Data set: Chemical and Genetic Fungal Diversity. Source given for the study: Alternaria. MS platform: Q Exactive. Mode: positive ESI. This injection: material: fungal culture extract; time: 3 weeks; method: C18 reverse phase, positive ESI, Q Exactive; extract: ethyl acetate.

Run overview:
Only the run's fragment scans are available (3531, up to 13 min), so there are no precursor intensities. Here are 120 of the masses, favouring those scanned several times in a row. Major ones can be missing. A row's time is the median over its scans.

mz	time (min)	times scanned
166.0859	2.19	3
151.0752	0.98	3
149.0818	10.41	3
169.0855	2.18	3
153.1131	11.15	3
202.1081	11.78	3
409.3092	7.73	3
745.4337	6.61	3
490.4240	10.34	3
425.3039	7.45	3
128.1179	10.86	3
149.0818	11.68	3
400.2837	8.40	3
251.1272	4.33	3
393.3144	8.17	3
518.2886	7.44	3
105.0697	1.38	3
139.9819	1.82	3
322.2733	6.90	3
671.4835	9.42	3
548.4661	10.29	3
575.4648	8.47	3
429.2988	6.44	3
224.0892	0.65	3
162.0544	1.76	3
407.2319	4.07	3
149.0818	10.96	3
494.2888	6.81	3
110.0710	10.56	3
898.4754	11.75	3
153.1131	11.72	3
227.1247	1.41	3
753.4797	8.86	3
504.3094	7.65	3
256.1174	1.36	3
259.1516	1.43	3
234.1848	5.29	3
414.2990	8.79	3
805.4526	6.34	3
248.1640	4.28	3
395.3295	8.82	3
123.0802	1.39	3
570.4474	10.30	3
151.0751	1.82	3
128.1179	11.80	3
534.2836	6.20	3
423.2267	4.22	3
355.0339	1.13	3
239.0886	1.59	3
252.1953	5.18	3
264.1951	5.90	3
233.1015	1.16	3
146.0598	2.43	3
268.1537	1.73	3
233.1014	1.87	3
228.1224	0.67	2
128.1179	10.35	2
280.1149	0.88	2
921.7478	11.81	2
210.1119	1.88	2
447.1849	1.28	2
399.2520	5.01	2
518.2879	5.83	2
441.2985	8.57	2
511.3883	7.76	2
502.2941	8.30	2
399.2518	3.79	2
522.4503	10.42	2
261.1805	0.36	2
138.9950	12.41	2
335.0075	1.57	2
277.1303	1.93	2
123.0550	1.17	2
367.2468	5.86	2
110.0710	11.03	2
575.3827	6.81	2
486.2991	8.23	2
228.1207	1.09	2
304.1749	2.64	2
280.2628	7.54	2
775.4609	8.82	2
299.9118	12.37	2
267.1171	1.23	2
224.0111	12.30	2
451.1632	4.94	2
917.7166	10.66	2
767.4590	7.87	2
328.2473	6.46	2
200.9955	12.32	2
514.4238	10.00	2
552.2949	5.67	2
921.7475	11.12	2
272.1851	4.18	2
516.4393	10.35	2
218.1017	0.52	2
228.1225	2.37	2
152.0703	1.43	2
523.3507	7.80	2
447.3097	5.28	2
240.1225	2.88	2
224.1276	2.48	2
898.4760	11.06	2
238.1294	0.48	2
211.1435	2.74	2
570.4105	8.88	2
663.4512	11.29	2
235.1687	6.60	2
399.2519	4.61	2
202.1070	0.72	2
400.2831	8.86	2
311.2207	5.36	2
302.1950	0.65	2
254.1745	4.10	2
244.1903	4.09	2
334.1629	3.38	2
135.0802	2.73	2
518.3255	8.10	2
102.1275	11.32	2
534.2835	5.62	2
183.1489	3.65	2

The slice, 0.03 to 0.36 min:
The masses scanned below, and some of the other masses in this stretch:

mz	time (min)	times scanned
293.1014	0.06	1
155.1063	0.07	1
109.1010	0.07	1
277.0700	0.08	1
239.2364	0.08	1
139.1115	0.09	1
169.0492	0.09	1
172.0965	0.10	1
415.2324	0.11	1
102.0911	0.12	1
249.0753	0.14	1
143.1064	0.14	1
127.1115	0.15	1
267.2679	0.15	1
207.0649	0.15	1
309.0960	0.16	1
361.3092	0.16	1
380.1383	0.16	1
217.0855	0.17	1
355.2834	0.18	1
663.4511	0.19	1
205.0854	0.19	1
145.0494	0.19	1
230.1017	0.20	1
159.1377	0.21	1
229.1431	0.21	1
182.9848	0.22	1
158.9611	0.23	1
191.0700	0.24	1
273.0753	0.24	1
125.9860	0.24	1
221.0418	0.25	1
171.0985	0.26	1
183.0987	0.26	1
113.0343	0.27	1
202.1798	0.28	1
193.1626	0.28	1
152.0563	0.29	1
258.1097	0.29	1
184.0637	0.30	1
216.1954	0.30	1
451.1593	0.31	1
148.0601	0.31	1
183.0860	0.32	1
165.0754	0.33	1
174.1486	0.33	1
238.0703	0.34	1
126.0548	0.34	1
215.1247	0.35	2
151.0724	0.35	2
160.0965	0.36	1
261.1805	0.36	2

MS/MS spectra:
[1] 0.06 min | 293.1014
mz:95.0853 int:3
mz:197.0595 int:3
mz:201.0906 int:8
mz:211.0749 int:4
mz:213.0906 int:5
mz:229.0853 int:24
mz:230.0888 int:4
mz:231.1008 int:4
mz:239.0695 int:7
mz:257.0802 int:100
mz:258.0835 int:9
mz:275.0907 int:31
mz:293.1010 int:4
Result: Putatively Altenuene (C15H16O6, [M+H]+): COc1cc(O)c2c(c1)C1=CC(O)C(O)CC1(C)OC2=O. (Benzopyrans).
Assigned peaks:
  m/z 293.1010 C15H17O6+ (precursor)
  m/z 275.0907 C15H15O5+
  m/z 257.0802 C15H13O4+
  m/z 239.0695 C15H11O3+
  m/z 231.1008 C14H15O3+
  m/z 229.0853 C14H13O3+
  m/z 213.0906 C14H13O2+
  m/z 211.0749 C14H11O2+
  m/z 201.0906 C13H13O2+
  m/z 197.0595 C13H9O2+

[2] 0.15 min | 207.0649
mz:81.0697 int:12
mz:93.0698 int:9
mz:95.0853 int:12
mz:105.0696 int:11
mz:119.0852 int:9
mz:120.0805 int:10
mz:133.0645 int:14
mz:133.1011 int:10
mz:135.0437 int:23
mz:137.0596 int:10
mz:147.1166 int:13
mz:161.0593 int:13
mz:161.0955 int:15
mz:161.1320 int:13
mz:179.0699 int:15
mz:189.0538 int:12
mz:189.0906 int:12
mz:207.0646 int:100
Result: Losses from the precursor: H2O to 189.0538, CO to 179.0699, CH2O2 to 161.0593, C2H2O3 to 133.0645. Fragments with one fitting formula: 137.0596 C8H9O2+, 119.0852 C9H11+, 105.0696 C8H9+, 93.0698 C7H9+, 81.0697 C6H9+.

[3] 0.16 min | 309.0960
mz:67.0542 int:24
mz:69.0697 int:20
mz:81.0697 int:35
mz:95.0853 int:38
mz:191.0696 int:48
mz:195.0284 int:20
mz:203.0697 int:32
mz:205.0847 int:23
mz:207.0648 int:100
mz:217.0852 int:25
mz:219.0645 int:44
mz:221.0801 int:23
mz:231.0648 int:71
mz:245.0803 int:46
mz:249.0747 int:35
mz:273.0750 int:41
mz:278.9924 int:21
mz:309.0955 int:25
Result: Composition C15H17O7+; not identified further.
Assigned peaks:
  m/z 309.0955 C15H17O7+ (precursor)
  m/z 273.0750 C15H13O5+
  m/z 249.0747 C13H13O5+
  m/z 245.0803 C14H13O4+
  m/z 231.0648 C13H11O4+
  m/z 221.0801 C12H13O4+
  m/z 219.0645 C12H11O4+
  m/z 217.0852 C13H13O3+
  m/z 207.0648 C11H11O4+
  m/z 205.0847 C12H13O3+
  m/z 203.0697 C12H11O3+
  m/z 195.0284 C9H7O5+
  m/z 191.0696 C11H11O3+
  m/z 95.0853 C7H11+
  m/z 81.0697 C6H9+
  m/z 69.0697 C5H9+
  m/z 67.0542 C5H7+

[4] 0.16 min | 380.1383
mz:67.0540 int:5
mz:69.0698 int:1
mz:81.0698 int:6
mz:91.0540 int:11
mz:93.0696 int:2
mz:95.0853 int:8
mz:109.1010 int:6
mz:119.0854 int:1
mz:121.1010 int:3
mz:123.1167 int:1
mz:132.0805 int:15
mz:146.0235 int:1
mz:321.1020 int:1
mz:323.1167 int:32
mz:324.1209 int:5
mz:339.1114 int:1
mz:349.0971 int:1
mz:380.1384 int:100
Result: Likely Benzomalvin B, CN1C(=O)c2ccccc2-n2c(nc3ccccc3c2=O)C1=Cc1ccccc1 (C24H17N3O2, [M+H]+). Likely class: Pyrimidodiazepines.
Assigned peaks:
  m/z 380.1384 C24H18N3O2+ (precursor)
  m/z 349.0971 C23H13N2O2+
  m/z 323.1167 C22H15N2O+
  m/z 321.1020 C22H13N2O+
  m/z 132.0805 C9H10N+
  m/z 93.0696 C7H9+
  m/z 91.0540 C7H7+ benzyl/tropylium
  m/z 81.0698 C6H9+
  m/z 67.0540 C5H7+
Chance of each structure for C24H17N3O2 [M+H]+:
  Benzomalvin B, CN1C(=O)c2ccccc2-n2c(nc3ccccc3c2=O)C1=Cc1ccccc1, p=0.82
  none of these, p=0.18

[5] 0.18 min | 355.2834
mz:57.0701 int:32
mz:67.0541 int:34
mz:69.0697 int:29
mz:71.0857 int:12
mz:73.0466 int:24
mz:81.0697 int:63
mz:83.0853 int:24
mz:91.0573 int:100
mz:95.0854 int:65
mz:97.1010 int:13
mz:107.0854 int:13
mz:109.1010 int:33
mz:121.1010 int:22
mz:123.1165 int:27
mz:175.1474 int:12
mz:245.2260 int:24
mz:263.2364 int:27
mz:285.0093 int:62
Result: Composition C21H39O4+; not identified further. Likely class: Glycerolipids.
Assigned peaks:
  m/z 263.2364 C18H31O+
  m/z 245.2260 C18H29+
  m/z 175.1474 C13H19+
  m/z 123.1165 C9H15+
  m/z 121.1010 C9H13+
  m/z 109.1010 C8H13+
  m/z 107.0854 C8H11+
  m/z 97.1010 C7H13+
  m/z 95.0854 C7H11+
  m/z 83.0853 C6H11+
  m/z 81.0697 C6H9+
  m/z 71.0857 C5H11+
  m/z 69.0697 C5H9+
  m/z 67.0541 C5H7+
  m/z 57.0701 C4H9+

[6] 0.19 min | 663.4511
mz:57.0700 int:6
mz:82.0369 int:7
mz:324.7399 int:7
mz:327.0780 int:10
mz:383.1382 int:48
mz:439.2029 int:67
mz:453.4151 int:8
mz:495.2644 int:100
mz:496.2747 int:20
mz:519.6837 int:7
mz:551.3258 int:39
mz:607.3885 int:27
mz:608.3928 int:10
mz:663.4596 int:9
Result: Likely Tris(2,4-di-tert-butylphenyl)phosphate, CC(C)(C)c1ccc(OP(=O)(Oc2ccc(C(C)(C)C)cc2C(C)(C)C)Oc2ccc(C(C)(C)C)cc2C(C)(C)C)c(C(C)(C)C)c1 or a close isomer (C42H63O4P, [M+H]+). Likely class: Organic phosphoric acids and derivatives.
Assigned peaks:
  m/z 663.4596 C42H64O4P+ (precursor)
  m/z 607.3885 C38H56O4P+
  m/z 551.3258 C34H48O4P+
  m/z 495.2644 C30H40O4P+
  m/z 439.2029 C26H32O4P+
  m/z 327.0780 C18H16O4P+
  m/z 57.0700 C4H9+
Chance of each structure for C42H63O4P [M+H]+:
  Tris(2,4-di-tert-butylphenyl)phosphate, CC(C)(C)c1ccc(OP(=O)(Oc2ccc(C(C)(C)C)cc2C(C)(C)C)Oc2ccc(C(C)(C)C)cc2C(C)(C)C)c(C(C)(C)C)c1, p=0.41
  none of these, p=0.59

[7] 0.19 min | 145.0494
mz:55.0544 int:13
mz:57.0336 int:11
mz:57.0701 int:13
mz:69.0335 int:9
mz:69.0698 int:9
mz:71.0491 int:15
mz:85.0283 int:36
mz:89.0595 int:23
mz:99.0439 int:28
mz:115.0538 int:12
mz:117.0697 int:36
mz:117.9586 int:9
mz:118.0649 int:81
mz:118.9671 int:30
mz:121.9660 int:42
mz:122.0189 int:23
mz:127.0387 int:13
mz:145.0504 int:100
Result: Composition C6H9O4+; not identified further.

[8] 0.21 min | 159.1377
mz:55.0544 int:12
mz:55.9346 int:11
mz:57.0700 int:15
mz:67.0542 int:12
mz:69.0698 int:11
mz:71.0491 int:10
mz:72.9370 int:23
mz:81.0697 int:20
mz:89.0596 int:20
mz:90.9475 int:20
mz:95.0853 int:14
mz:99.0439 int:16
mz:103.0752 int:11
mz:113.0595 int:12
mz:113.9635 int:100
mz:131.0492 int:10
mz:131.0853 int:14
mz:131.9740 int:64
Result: Ion C9H19O2+, likely [M+H]+ of C9H18O2; structure open. Some main peaks are unassigned, so the spectrum may be mixed.

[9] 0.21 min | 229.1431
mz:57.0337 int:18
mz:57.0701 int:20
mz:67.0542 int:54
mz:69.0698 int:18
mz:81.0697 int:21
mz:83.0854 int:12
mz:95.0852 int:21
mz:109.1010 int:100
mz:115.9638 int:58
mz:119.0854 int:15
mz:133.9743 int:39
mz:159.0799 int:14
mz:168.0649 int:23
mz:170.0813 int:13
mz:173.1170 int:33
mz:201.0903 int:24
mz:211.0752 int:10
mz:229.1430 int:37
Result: Losses from the precursor: C6H10O4 to 83.0854. Fragments with one fitting formula: 173.1170 C9H17O3+, 170.0813 C8H12NO3+, 109.1010 C8H13+, 95.0852 C7H11+, 83.0854 C6H11+, 81.0697 C6H9+, 69.0698 C5H9+, 67.0542 C5H7+, 57.0701 C4H9+, 57.0337 C3H5O+.

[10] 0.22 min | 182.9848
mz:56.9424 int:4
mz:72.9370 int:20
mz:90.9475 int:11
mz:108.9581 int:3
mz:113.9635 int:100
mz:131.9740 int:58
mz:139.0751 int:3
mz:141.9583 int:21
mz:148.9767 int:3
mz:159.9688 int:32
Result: Reads as inorganic or metal-containing ion.

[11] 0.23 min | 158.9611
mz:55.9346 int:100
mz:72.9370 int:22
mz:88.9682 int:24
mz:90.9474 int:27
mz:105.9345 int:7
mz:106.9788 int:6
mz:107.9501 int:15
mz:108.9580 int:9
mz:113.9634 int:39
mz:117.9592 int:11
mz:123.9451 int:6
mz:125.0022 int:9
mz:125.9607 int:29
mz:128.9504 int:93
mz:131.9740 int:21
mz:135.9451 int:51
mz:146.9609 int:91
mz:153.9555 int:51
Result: Reads as inorganic or metal-containing ion.

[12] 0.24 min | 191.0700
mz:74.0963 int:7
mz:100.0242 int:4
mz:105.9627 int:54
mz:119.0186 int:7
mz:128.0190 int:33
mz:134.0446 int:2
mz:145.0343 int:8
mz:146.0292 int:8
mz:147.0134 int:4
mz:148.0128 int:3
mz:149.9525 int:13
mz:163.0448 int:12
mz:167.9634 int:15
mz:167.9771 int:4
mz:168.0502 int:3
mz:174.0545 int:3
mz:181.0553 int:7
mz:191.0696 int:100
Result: Ion formula probably C11H11O3+. This scan alone may not settle the call.

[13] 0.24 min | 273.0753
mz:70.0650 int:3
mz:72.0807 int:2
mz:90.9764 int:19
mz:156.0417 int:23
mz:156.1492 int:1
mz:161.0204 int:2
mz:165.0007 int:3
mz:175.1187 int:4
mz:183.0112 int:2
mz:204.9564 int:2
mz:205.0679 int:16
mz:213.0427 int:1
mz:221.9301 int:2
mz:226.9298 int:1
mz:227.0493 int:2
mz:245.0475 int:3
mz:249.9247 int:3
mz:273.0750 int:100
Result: Fragments with one fitting formula: 72.0807 C4H10N+, 70.0650 C4H8N+.

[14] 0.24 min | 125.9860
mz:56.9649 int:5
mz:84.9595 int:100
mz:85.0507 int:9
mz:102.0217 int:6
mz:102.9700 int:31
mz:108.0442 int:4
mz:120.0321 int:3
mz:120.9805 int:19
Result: Reads as calcium adduct ion (CaC3H4NO2+).

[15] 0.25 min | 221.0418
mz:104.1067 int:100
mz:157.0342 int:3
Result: Composition C6H14KO6+; not identified further. This ion alone may not settle the call. Some main peaks are unassigned, so the spectrum may be mixed.

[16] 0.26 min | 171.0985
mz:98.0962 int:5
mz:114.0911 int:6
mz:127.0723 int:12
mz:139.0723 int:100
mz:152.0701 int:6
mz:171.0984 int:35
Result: Likely 2-N-(methoxymethyl)-1,3,5-triazine-2,4,6-triamine, COCNc1nc(N)nc(N)n1 (C5H10N6O, [M+H]+).
Chance of each structure for C5H10N6O [M+H]+:
  2-N-(methoxymethyl)-1,3,5-triazine-2,4,6-triamine, COCNc1nc(N)nc(N)n1, p=0.72
  none of these, p=0.28

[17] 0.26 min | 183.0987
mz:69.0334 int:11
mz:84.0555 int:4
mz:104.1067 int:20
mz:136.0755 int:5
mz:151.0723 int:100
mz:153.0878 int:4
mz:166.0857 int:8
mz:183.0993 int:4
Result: Composition C6H11N6O+; not identified further. Possibly formed in the source.
Assigned peaks:
  m/z 183.0993 C6H11N6O+ (precursor)
  m/z 84.0555 C3H6N3+

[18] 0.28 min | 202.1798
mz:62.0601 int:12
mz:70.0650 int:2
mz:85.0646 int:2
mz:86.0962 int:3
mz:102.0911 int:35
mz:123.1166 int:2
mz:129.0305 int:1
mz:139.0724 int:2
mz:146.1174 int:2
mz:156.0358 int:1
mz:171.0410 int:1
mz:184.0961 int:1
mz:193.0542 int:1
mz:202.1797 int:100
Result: Likely 4-Hydroxy-1-(2-hydroxyethyl)-2,2,6,6-tetramethylpiperidine, CC1(C)CC(O)CC(C)(C)N1CCO (C11H23NO2, [M+H]+). Likely class: Piperidines.
Assigned peaks:
  m/z 202.1797 C11H24NO2+ (precursor)
  m/z 146.1174 C7H16NO2+
  m/z 123.1166 C9H15+
  m/z 102.0911 C5H12NO+
  m/z 86.0962 C5H12N+
  m/z 85.0646 C5H9O+
  m/z 70.0650 C4H8N+
  m/z 62.0601 C2H8NO+
Chance of each structure for C11H23NO2 [M+H]+:
  4-Hydroxy-1-(2-hydroxyethyl)-2,2,6,6-tetramethylpiperidine, CC1(C)CC(O)CC(C)(C)N1CCO, p=0.76
  1-(2-hydroxyethyl)-2,2,5,6-tetramethylpiperidin-4-ol, CC1C(O)CC(C)(C)N(CCO)C1C, p=0.04
  1-(2-hydroxyethyl)-2,2,5,5-tetramethylpiperidin-4-ol, CC1(C)CN(CCO)C(C)(C)CC1O, p=0.04
  none of these, p=0.16

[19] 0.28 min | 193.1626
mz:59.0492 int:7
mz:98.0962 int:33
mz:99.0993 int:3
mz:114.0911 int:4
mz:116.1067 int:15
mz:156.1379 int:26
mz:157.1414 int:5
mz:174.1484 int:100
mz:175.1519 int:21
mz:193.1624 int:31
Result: Likely Triisopropanolamine, CC(O)CN(CC(C)O)CC(C)O (C9H21NO3, [M+H]+). Likely class: Organonitrogen compounds. The selected precursor is its M+1 isotope peak.

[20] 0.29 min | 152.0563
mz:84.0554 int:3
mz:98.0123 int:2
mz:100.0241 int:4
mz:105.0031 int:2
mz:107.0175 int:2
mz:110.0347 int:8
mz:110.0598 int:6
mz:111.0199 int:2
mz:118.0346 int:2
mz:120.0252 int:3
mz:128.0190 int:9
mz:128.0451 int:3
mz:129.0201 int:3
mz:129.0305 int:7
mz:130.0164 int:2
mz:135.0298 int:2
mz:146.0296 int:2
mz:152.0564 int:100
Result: Composition C5H6N5O+; not identified further.

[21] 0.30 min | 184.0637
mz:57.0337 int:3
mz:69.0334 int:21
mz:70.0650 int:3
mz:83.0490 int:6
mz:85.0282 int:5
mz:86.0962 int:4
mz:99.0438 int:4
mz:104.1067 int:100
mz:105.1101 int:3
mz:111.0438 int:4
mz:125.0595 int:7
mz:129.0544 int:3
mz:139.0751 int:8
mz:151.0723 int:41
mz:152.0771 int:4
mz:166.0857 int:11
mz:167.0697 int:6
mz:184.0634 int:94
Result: Tentatively choline sulfate, C[N+](C)(C)CCOS(=O)(=O)[O-] (C5H13NO4S, [M+H]+). Likely class: Organic sulfuric acids and derivatives. This scan alone may not settle the call.
Assigned peaks:
  m/z 184.0634 C5H14NO4S+ (precursor)
  m/z 104.1067 C5H14NO+
  m/z 86.0962 C5H12N+
  m/z 85.0282 C4H5O2+
  m/z 83.0490 C5H7O+
  m/z 69.0334 C4H5O+
Chance of each structure for C5H13NO4S [M+H]+:
  choline sulfate, C[N+](C)(C)CCOS(=O)(=O)[O-], p=0.66
  none of these, p=0.34

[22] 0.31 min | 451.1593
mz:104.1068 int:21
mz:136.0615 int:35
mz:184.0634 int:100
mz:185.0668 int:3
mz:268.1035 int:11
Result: Fragments with one fitting formula: 136.0615 C5H6N5+, 104.1068 C5H14NO+. Possible markers: 136.0615 (protonated adenine), 104.1068 (choline).

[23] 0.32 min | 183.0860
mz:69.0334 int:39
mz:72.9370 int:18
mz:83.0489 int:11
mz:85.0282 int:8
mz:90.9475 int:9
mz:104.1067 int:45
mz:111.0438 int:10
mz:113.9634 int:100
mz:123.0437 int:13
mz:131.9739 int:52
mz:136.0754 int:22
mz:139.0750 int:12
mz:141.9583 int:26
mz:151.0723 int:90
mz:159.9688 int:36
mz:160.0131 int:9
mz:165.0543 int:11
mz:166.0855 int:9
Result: Composition C6H15O6+; not identified further. This scan alone may not settle the call. Some main peaks are unassigned, so the spectrum may be mixed.

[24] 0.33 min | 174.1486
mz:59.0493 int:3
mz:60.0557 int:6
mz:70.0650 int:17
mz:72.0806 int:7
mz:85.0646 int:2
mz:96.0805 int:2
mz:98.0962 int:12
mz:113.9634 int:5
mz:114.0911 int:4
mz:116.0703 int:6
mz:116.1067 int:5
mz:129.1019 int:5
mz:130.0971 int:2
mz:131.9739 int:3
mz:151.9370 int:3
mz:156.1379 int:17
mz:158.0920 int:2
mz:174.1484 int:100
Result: Composition C9H20NO2+; not identified further.
Assigned peaks:
  m/z 174.1484 C9H20NO2+ (precursor)
  m/z 156.1379 C9H18NO+
  m/z 116.1067 C6H14NO+
  m/z 116.0703 C5H10NO2+
  m/z 114.0911 C6H12NO+
  m/z 98.0962 C6H12N+
  m/z 96.0805 C6H10N+
  m/z 85.0646 C5H9O+
  m/z 72.0806 C4H10N+
  m/z 70.0650 C4H8N+
  m/z 59.0493 C3H7O+

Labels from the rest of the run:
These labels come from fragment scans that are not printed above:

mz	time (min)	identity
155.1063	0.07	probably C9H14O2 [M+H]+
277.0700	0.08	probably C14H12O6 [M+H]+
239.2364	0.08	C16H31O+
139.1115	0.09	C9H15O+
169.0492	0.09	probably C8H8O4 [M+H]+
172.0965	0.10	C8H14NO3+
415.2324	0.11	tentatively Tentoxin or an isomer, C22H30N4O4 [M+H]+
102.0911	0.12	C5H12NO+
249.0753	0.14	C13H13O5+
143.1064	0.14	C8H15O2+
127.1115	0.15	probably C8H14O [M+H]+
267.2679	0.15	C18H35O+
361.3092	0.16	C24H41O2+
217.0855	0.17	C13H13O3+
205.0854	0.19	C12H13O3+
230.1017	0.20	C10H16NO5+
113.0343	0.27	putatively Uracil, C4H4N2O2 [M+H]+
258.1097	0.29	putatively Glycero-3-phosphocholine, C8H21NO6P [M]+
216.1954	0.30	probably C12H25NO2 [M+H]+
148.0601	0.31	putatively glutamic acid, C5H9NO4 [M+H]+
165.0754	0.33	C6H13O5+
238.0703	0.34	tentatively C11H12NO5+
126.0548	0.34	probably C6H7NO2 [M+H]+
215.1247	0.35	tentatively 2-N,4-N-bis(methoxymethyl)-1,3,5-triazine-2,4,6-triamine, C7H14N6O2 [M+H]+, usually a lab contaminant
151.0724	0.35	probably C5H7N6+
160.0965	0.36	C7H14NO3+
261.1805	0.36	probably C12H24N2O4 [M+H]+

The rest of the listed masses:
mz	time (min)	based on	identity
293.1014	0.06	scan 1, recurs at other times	putatively Altenuene, C15H16O6 [M+H]+ (perhaps background, or a peak's tail)
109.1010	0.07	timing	probably [M+H-H2O]+ of the molecule that gives 127.1115 (C8H14O)
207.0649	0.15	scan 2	unknown
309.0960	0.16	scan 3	C15H17O7+
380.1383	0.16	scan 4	likely Benzomalvin B, C24H17N3O2 [M+H]+
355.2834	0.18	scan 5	C21H39O4+
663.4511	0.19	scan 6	likely Tris(2,4-di-tert-butylphenyl)phosphate or an isomer, C42H63O4P [M+H]+, usually a lab contaminant
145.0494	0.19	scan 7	probably C6H9O4+
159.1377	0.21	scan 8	probably C9H18O2 [M+H]+ (the spectrum may be mixed)
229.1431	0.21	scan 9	unknown
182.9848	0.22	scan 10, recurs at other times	probably an inorganic or metal-containing ion (perhaps background, or a peak's tail)
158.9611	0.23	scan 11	probably an inorganic or metal-containing ion
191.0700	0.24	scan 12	tentatively C11H11O3+
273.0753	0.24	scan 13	unknown
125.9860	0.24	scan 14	probably a calcium adduct ion
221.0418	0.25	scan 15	probably C6H14KO6+ (the spectrum may be mixed)
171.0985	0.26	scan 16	likely 2-N-(methoxymethyl)-1,3,5-triazine-2,4,6-triamine, C5H10N6O [M+H]+
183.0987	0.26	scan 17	probably C6H11N6O+
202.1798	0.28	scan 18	likely 4-Hydroxy-1-(2-hydroxyethyl)-2,2,6,6-tetramethylpiperidine, C11H23NO2 [M+H]+, usually a lab contaminant
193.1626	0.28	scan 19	perhaps an isotope peak of C9H22NO3+
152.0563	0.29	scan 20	probably C5H6N5O+
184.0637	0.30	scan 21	tentatively choline sulfate, C5H13NO4S [M+H]+
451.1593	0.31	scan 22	unknown
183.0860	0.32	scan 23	probably C6H15O6+ (the spectrum may be mixed)
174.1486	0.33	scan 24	C9H20NO2+

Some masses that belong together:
- At 0.15 min, 2 masses probably come from one molecule, C8H14O: 127.1115 [M+H]+ and 109.1010 [M+H-H2O]+.